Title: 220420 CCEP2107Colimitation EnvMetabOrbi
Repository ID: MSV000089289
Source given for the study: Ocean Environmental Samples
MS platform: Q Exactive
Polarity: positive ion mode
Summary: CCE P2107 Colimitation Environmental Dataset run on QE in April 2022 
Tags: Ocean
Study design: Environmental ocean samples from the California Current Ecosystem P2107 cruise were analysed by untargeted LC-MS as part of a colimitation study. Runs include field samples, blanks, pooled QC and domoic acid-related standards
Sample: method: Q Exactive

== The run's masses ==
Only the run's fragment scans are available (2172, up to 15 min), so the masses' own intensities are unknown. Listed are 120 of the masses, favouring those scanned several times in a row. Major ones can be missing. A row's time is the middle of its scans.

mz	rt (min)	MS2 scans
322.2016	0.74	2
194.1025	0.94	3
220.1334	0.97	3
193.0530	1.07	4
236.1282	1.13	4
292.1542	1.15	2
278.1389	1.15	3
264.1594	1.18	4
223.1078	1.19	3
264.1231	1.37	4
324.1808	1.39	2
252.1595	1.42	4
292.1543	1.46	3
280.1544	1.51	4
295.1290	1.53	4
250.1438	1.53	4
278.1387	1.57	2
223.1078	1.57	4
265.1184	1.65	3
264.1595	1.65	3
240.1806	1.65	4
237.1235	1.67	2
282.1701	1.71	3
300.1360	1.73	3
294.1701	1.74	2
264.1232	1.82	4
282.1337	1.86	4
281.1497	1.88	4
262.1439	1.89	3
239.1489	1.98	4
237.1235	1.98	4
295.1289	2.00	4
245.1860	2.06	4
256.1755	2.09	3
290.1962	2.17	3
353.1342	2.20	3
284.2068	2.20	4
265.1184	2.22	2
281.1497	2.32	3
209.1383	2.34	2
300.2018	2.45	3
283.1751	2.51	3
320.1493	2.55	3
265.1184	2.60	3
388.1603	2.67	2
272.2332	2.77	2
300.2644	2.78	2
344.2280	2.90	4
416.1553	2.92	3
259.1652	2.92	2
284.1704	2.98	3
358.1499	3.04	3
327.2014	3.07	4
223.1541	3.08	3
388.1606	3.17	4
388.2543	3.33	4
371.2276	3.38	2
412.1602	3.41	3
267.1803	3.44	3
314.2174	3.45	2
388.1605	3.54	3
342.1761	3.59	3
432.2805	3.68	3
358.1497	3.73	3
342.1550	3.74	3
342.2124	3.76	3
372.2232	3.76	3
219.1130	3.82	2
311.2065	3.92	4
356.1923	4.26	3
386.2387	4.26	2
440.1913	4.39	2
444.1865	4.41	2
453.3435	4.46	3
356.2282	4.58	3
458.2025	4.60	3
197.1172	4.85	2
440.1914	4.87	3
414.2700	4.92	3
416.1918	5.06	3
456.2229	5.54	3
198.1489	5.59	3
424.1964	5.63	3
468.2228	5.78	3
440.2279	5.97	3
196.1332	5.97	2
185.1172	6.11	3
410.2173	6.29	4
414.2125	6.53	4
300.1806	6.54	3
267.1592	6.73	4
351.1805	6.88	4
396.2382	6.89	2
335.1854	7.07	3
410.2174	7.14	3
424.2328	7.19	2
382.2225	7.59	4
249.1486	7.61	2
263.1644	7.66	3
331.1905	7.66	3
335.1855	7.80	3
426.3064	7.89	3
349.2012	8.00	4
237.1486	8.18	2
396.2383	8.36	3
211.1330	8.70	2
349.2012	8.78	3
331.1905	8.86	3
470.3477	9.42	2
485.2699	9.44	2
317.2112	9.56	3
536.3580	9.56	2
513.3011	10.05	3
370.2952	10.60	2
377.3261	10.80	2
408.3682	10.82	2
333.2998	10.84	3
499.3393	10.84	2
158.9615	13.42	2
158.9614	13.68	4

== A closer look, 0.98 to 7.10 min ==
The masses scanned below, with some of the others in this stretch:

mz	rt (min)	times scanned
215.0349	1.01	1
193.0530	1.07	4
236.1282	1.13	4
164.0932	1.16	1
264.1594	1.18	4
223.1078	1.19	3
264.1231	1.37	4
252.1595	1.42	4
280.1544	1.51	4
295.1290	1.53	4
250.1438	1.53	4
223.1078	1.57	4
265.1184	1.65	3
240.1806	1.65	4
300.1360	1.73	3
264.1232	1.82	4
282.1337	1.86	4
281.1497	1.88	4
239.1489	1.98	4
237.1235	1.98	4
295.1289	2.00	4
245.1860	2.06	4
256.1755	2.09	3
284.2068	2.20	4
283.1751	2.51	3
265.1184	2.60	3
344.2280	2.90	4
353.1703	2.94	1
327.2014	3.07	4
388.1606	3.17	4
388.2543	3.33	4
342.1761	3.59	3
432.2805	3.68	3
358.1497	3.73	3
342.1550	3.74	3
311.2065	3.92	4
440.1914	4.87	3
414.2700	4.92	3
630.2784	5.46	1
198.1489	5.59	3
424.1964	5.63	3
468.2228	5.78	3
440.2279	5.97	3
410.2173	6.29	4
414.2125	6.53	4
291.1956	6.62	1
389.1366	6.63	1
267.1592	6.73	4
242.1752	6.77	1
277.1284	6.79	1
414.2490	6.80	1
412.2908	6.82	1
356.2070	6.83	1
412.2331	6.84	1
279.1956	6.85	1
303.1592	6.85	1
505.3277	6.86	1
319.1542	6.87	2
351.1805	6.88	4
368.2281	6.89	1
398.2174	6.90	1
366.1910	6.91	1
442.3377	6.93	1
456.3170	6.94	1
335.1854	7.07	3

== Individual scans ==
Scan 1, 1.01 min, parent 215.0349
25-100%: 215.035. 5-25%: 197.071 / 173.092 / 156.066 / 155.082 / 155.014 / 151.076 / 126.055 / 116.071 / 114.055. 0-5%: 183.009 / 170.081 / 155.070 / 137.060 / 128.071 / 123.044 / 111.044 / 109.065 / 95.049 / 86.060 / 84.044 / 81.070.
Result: Precursor loses CH4O to 183.009, C2H4O2 to 155.014. Small ions: 126.055 C6H8NO2+, 86.060 C4H8NO+, 84.044 C4H6NO+. No formula scored well. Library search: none.

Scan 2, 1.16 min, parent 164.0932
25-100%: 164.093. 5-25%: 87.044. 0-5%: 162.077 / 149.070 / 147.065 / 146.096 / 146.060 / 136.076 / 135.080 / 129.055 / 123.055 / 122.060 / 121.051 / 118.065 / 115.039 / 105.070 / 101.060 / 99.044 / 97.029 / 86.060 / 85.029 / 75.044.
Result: Ion C7H10N5+, likely [M+H]+ of C7H9N5; structure open.

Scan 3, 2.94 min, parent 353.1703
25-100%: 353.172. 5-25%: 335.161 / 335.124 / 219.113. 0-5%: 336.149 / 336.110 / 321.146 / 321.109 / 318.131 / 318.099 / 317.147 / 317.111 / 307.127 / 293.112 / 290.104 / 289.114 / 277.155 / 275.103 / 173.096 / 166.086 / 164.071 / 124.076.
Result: Best ion formula, uncertain: C17H25N2O6+. This scan alone may not settle the call.

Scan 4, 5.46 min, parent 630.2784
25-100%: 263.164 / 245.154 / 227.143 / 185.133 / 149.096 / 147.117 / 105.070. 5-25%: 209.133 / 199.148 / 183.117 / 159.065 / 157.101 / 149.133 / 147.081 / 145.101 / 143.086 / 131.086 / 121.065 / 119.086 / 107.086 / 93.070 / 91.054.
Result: Small ions: 159.065 C7H11O4+, 157.101 C12H13+, 149.133 C11H17+, 149.096 C10H13O+, 147.117 C11H15+, 145.101 C11H13+, 143.086 C11H11+, 131.086 C10H11+, 121.065 C8H9O+, 119.086 C9H11+, 107.086 C8H11+, 105.070 C8H9+, 93.070 C7H9+, 91.054 C7H7+. No formula scored well. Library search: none.

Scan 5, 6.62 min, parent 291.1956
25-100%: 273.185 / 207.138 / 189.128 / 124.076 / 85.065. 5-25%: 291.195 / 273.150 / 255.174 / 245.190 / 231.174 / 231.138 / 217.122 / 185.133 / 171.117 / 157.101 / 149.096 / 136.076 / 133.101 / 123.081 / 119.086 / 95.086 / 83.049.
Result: The ion is C18H27O3+.
Annotated peaks:
  83.049 C5H7O+
  85.065 C5H9O+
  95.086 C7H11+
  119.086 C9H11+
  123.081 C8H11O+
  133.101 C10H13+
  149.096 C10H13O+
  157.101 C12H13+
  171.117 C13H15+
  185.133 C14H17+
  189.128 C13H17O+
  207.138 C13H19O2+
  217.122 C14H17O2+
  231.138 C15H19O2+
  231.174 C16H23O+
  245.190 C17H25O+
  255.174 C18H23O+
  273.185 C18H25O2+
  291.195 precursor

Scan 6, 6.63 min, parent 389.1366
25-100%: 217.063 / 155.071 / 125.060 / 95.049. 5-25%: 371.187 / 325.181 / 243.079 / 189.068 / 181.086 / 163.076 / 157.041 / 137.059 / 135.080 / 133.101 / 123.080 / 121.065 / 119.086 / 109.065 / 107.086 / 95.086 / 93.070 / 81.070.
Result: Precursor loses C6H10O4 to 243.079. Candidate ion formulas, none certain: C17H26O8P+, score 0.50. If right, neutral C17H25O8P, [M+H]+. Assuming C17H26O8P+: peaks explained: 243.079 C11H16O4P+, 217.063 C9H14O4P+, 189.068 C8H14O3P+, 181.086 C10H13O3+, 163.076 C10H11O2+, 155.071 C8H11O3+, 137.059 C8H9O2+, 135.080 C9H11O+, 133.101 C10H13+, 125.060 C7H9O2+, 123.080 C8H11O+, 121.065 C8H9O+, 119.086 C9H11+, 109.065 C7H9O+, 107.086 C8H11+, 95.086 C7H11+, 95.049 C6H7O+, 93.070 C7H9+, 81.070 C6H9+. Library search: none.

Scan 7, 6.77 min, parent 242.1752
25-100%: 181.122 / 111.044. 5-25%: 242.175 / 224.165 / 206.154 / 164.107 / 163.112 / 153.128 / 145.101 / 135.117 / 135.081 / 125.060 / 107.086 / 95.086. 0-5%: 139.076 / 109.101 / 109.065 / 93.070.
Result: The ion is C13H24NO3+.
Annotated peaks:
  95.086 C7H11+
  107.086 C8H11+
  109.065 C7H9O+
  111.044 C6H7O2+
  125.060 C7H9O2+
  135.117 C10H15+
  145.101 C11H13+
  153.128 C10H17O+
  163.112 C11H15O+
  164.107 C10H14NO+
  181.122 C11H17O2+
  206.154 C13H20NO+
  224.165 C13H22NO2+
  242.175 precursor

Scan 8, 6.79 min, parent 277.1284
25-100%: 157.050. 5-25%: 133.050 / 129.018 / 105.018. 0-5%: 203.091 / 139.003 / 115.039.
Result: [M+H]+ of Triethyl citrate (C12H20O7); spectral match. O(CC)C(=O)CC(O)(CC(=O)OCC)C(=O)OCC.
Annotated peaks:
  105.018 C3H5O4+
  115.039 C5H7O3+
  129.018 C5H5O4+
  133.050 C5H9O4+
  157.050 C7H9O4+
  203.091 C9H15O5+

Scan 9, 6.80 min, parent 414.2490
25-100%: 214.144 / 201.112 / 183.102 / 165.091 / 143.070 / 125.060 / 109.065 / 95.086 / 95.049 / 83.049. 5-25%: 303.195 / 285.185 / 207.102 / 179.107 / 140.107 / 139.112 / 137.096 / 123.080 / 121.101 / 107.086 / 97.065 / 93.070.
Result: Ion C21H36NO7+, likely [M+H]+ of C21H35NO7; structure open.
Annotated peaks:
  83.049 C5H7O+
  93.070 C7H9+
  95.049 C6H7O+
  95.086 C7H11+
  97.065 C6H9O+
  107.086 C8H11+
  109.065 C7H9O+
  123.080 C8H11O+
  125.060 C7H9O2+
  137.096 C9H13O+
  139.112 C9H15O+
  140.107 C8H14NO+
  143.070 C7H11O3+
  165.091 C10H13O2+
  179.107 C11H15O2+
  183.102 C10H15O3+
  201.112 C10H17O4+
  207.102 C12H15O3+
  214.144 C11H20NO3+
  285.185 C19H25O2+
  303.195 C19H27O3+

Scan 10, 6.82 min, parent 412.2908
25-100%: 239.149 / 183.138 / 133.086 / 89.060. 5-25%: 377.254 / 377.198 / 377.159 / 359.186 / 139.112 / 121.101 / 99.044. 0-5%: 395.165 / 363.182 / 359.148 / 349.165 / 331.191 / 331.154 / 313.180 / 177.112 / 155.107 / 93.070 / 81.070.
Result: Ion C19H42NO8+, likely [M+NH4]+ of C19H38O8; structure open.
Annotated peaks:
  81.070 C6H9+
  89.060 C4H9O2+
  93.070 C7H9+
  99.044 C5H7O2+
  133.086 C6H13O3+
  139.112 C9H15O+
  155.107 C9H15O2+
  177.112 C8H17O4+
  183.138 C11H19O2+
  239.149 C10H23O6+
  377.254 C19H37O7+

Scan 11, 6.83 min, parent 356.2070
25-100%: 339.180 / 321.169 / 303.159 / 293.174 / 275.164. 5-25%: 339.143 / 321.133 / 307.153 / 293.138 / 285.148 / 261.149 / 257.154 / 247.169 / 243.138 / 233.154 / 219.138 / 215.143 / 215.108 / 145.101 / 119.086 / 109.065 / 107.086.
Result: Ion C18H30NO6+, likely [M+NH4]+ of C18H26O6; structure open.
Annotated peaks:
  107.086 C8H11+
  109.065 C7H9O+
  119.086 C9H11+
  145.101 C11H13+
  215.143 C15H19O+
  219.138 C14H19O2+
  233.154 C15H21O2+
  243.138 C16H19O2+
  247.169 C16H23O2+
  257.154 C17H21O2+
  261.149 C16H21O3+
  275.164 C17H23O3+
  285.148 C18H21O3+
  293.138 C16H21O5+
  293.174 C17H25O4+
  303.159 C18H23O4+
  307.153 C17H23O5+
  321.169 C18H25O5+
  339.180 C18H27O6+

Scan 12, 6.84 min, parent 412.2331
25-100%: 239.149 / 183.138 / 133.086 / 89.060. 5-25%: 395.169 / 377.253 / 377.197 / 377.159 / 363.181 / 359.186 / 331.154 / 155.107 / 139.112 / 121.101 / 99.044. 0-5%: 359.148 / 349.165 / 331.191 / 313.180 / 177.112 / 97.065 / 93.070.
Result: Ion C21H34NO7+, likely [M+NH4]+ of C21H30O7; structure open.
Annotated peaks:
  89.060 C4H9O2+
  93.070 C7H9+
  99.044 C5H7O2+
  133.086 C6H13O3+
  139.112 C9H15O+
  155.107 C9H15O2+
  177.112 C8H17O4+
  183.138 C11H19O2+
  239.149 C10H23O6+
  313.180 C20H25O3+
  331.154 C19H23O5+
  349.165 C19H25O6+
  359.186 C21H27O5+
  363.181 C20H27O6+
  377.197 C21H29O6+

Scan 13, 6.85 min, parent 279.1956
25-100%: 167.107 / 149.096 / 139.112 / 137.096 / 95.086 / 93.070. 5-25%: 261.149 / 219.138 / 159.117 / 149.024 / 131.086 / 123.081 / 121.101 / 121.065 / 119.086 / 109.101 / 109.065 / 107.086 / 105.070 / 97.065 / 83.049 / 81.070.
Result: The ion is C17H27O3+.
Annotated peaks:
  81.070 C6H9+
  83.049 C5H7O+
  93.070 C7H9+
  95.086 C7H11+
  97.065 C6H9O+
  105.070 C8H9+
  107.086 C8H11+
  109.065 C7H9O+
  109.101 C8H13+
  119.086 C9H11+
  121.065 C8H9O+
  123.081 C8H11O+
  131.086 C10H11+
  137.096 C9H13O+
  139.112 C9H15O+
  149.096 C10H13O+
  159.117 C12H15+
  167.107 C10H15O2+
  219.138 C14H19O2+

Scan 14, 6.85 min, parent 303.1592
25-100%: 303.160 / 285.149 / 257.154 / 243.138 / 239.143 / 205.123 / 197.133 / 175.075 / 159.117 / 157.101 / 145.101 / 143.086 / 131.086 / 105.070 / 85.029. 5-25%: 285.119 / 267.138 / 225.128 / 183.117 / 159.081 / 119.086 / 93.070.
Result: Comes out with scan 11, and the two masses fit one molecule, C18H26O6, as [M+NH4]+ there and [M+H-2H2O]+ here. The ion is then C18H23O4+.
Annotated peaks:
  85.029 C4H5O2+
  93.070 C7H9+
  105.070 C8H9+
  119.086 C9H11+
  131.086 C10H11+
  143.086 C11H11+
  145.101 C11H13+
  157.101 C12H13+
  159.081 C11H11O+
  159.117 C12H15+
  175.075 C11H11O2+
  183.117 C14H15+
  197.133 C15H17+
  205.123 C13H17O2+
  225.128 C16H17O+
  239.143 C17H19O+
  243.138 C16H19O2+
  257.154 C17H21O2+
  267.138 C18H19O2+
  285.149 C18H21O3+
  303.160 precursor

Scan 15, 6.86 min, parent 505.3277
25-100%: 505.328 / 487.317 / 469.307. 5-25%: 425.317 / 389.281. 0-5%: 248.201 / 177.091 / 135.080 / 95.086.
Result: The ion is C28H45N2O6+.
Annotated peaks:
  389.281 C23H37N2O3+
  425.317 C27H41N2O2+
  469.307 C28H41N2O4+
  487.317 C28H43N2O5+
  505.328 precursor

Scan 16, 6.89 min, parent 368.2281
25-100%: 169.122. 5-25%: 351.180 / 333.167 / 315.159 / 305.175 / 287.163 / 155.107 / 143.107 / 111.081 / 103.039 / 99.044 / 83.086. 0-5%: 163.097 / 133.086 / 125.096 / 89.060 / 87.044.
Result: Ion C16H34NO8+, likely [M+NH4]+ of C16H30O8; structure open.
Annotated peaks:
  83.086 C6H11+
  87.044 C4H7O2+
  99.044 C5H7O2+
  103.039 C4H7O3+
  111.081 C7H11O+
  125.096 C8H13O+
  143.107 C8H15O2+
  155.107 C9H15O2+
  163.097 C7H15O4+
  169.122 C10H17O2+

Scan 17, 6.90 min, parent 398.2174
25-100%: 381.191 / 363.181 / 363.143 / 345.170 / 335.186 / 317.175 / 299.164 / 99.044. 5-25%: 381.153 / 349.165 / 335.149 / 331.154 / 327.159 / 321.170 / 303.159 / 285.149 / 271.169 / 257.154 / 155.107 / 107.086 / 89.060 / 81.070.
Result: Ion C20H32NO7+, likely [M+NH4]+ of C20H28O7; structure open.
Annotated peaks:
  81.070 C6H9+
  89.060 C4H9O2+
  99.044 C5H7O2+
  107.086 C8H11+
  155.107 C9H15O2+
  257.154 C17H21O2+
  271.169 C18H23O2+
  285.149 C18H21O3+
  299.164 C19H23O3+
  303.159 C18H23O4+
  317.175 C19H25O4+
  321.170 C18H25O5+
  327.159 C20H23O4+
  331.154 C19H23O5+
  335.149 C18H23O6+
  335.186 C19H27O5+
  345.170 C20H25O5+
  349.165 C19H25O6+
  363.181 C20H27O6+
  381.191 C20H29O7+

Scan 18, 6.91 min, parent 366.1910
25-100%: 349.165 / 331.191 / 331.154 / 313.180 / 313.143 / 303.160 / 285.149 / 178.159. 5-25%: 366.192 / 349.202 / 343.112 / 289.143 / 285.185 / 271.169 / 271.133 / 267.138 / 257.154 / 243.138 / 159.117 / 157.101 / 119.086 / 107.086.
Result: The ion is C19H28NO6+.
Annotated peaks:
  107.086 C8H11+
  119.086 C9H11+
  157.101 C12H13+
  159.117 C12H15+
  178.159 C12H20N+
  243.138 C16H19O2+
  257.154 C17H21O2+
  267.138 C18H19O2+
  271.133 C17H19O3+
  271.169 C18H23O2+
  285.149 C18H21O3+
  289.143 C17H21O4+
  303.160 C18H23O4+
  313.143 C19H21O4+
  331.154 C19H23O5+
  349.165 C19H25O6+
  366.192 precursor

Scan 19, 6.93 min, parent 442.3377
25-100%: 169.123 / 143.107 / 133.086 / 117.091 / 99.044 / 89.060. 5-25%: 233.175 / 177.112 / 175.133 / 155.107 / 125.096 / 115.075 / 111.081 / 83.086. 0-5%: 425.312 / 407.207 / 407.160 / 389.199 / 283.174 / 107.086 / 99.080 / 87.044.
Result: Ion C21H48NO8+, likely [M+NH4]+ of C21H44O8; structure open.
Annotated peaks:
  83.086 C6H11+
  87.044 C4H7O2+
  89.060 C4H9O2+
  99.044 C5H7O2+
  99.080 C6H11O+
  111.081 C7H11O+
  115.075 C6H11O2+
  117.091 C6H13O2+
  125.096 C8H13O+
  133.086 C6H13O3+
  143.107 C8H15O2+
  155.107 C9H15O2+
  169.123 C10H17O2+
  175.133 C9H19O3+
  177.112 C8H17O4+
  233.175 C12H25O4+
  425.312 C21H45O8+

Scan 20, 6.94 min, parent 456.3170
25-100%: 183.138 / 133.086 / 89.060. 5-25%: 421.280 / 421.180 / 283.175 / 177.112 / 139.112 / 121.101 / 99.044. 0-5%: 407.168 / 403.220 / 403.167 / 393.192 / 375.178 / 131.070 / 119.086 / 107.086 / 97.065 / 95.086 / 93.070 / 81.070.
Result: Ion C21H46NO9+, likely [M+NH4]+ of C21H42O9; structure open. Likely class: Fatty Acyls.
Annotated peaks:
  81.070 C6H9+
  89.060 C4H9O2+
  93.070 C7H9+
  99.044 C5H7O2+
  107.086 C8H11+
  133.086 C6H13O3+
  139.112 C9H15O+
  177.112 C8H17O4+
  183.138 C11H19O2+
  283.175 C12H27O7+
  421.280 C21H41O8+

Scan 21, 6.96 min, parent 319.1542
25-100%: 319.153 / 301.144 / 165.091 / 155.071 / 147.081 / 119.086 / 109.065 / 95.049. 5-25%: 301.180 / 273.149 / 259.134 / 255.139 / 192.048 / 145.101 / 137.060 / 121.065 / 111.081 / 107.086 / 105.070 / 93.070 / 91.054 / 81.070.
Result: The ion is C18H23O5+. May be an in-source fragment.
Annotated peaks:
  81.070 C6H9+
  91.054 C7H7+
  93.070 C7H9+
  95.049 C6H7O+
  105.070 C8H9+
  107.086 C8H11+
  109.065 C7H9O+
  111.081 C7H11O+
  119.086 C9H11+
  121.065 C8H9O+
  137.060 C8H9O2+
  145.101 C11H13+
  147.081 C10H11O+
  155.071 C8H11O3+
  165.091 C10H13O2+
  255.139 C17H19O2+
  259.134 C16H19O3+
  273.149 C17H21O3+
  301.144 C18H21O4+
  319.153 precursor

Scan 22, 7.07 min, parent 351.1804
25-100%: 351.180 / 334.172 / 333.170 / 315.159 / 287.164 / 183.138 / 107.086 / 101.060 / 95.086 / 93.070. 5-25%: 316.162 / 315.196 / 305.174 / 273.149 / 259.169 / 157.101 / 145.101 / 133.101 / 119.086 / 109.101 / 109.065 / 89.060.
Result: The ion is C19H27O6+.
Annotated peaks:
  89.060 C4H9O2+
  93.070 C7H9+
  95.086 C7H11+
  101.060 C5H9O2+
  107.086 C8H11+
  109.065 C7H9O+
  109.101 C8H13+
  119.086 C9H11+
  133.101 C10H13+
  145.101 C11H13+
  157.101 C12H13+
  183.138 C11H19O2+
  259.169 C17H23O2+
  273.149 C17H21O3+
  287.164 C18H23O3+
  315.159 C19H23O4+
  333.170 C19H25O5+
  351.180 precursor

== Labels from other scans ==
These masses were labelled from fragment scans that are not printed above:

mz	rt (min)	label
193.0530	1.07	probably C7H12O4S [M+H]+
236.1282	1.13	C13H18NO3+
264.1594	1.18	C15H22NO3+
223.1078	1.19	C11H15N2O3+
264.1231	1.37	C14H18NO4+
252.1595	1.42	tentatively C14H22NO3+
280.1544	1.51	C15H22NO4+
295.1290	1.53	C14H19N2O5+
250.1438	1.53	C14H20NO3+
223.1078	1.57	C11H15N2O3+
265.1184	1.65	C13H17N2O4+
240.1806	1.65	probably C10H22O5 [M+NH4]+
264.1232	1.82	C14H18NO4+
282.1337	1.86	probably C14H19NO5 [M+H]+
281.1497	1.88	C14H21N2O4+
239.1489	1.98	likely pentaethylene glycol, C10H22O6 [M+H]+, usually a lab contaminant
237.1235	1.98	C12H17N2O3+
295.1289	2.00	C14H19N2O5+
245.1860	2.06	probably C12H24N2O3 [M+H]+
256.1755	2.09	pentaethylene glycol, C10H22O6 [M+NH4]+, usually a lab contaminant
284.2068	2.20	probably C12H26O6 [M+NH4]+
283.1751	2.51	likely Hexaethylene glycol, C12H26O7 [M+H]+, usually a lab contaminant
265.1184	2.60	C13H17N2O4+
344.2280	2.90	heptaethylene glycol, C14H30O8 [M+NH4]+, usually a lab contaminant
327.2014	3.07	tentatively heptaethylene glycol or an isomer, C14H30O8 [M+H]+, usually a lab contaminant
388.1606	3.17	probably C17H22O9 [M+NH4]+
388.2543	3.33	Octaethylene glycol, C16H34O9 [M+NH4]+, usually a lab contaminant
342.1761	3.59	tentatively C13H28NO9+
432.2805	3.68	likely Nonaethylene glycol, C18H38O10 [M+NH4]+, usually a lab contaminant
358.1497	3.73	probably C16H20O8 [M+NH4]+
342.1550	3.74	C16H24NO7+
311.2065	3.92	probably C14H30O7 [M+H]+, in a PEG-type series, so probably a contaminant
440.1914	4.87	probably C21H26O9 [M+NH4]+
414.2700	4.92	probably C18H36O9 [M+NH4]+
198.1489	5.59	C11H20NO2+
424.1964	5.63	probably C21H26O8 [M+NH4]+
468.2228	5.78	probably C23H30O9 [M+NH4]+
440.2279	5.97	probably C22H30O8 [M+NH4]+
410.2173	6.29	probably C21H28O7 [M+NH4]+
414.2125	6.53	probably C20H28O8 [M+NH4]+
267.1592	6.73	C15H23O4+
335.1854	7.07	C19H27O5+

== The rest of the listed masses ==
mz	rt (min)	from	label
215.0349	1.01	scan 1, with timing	probably [M+Na]+ of the molecule that gives 193.0530 (C7H12O4S)
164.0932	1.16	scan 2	probably C7H9N5 [M+H]+
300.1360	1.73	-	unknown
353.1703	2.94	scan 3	tentatively C17H25N2O6+
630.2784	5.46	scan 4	unknown
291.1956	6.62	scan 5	C18H27O3+
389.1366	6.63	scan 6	unknown
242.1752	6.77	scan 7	C13H24NO3+
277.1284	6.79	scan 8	putatively Triethyl citrate, C12H20O7 [M+H]+, usually a lab contaminant
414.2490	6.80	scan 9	probably C21H35NO7 [M+H]+
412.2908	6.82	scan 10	probably C19H38O8 [M+NH4]+
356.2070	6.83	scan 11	probably C18H26O6 [M+NH4]+
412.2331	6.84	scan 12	probably C21H30O7 [M+NH4]+
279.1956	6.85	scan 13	C17H27O3+
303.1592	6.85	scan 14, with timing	probably [M+H-2H2O]+ of the molecule that gives 356.2070 (C18H26O6)
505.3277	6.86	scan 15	C28H45N2O6+
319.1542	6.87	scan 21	C18H23O5+
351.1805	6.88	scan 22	C19H27O6+
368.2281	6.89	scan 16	probably C16H30O8 [M+NH4]+, in a PEG-type series, so probably a contaminant
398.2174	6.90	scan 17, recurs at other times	probably C20H28O7 [M+NH4]+ (perhaps background, or a peak's tail)
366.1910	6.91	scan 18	C19H28NO6+
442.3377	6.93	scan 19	probably C21H44O8 [M+NH4]+
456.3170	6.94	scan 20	probably C21H42O9 [M+NH4]+

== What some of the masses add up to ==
- At 1.07 min, 2 masses probably come from one molecule, C7H12O4S: 193.0530 [M+H]+ and 215.0349 [M+Na]+.
- At 6.83 min, 2 masses probably come from one molecule, C18H26O6: 356.2070 [M+NH4]+ and 303.1592 [M+H-2H2O]+.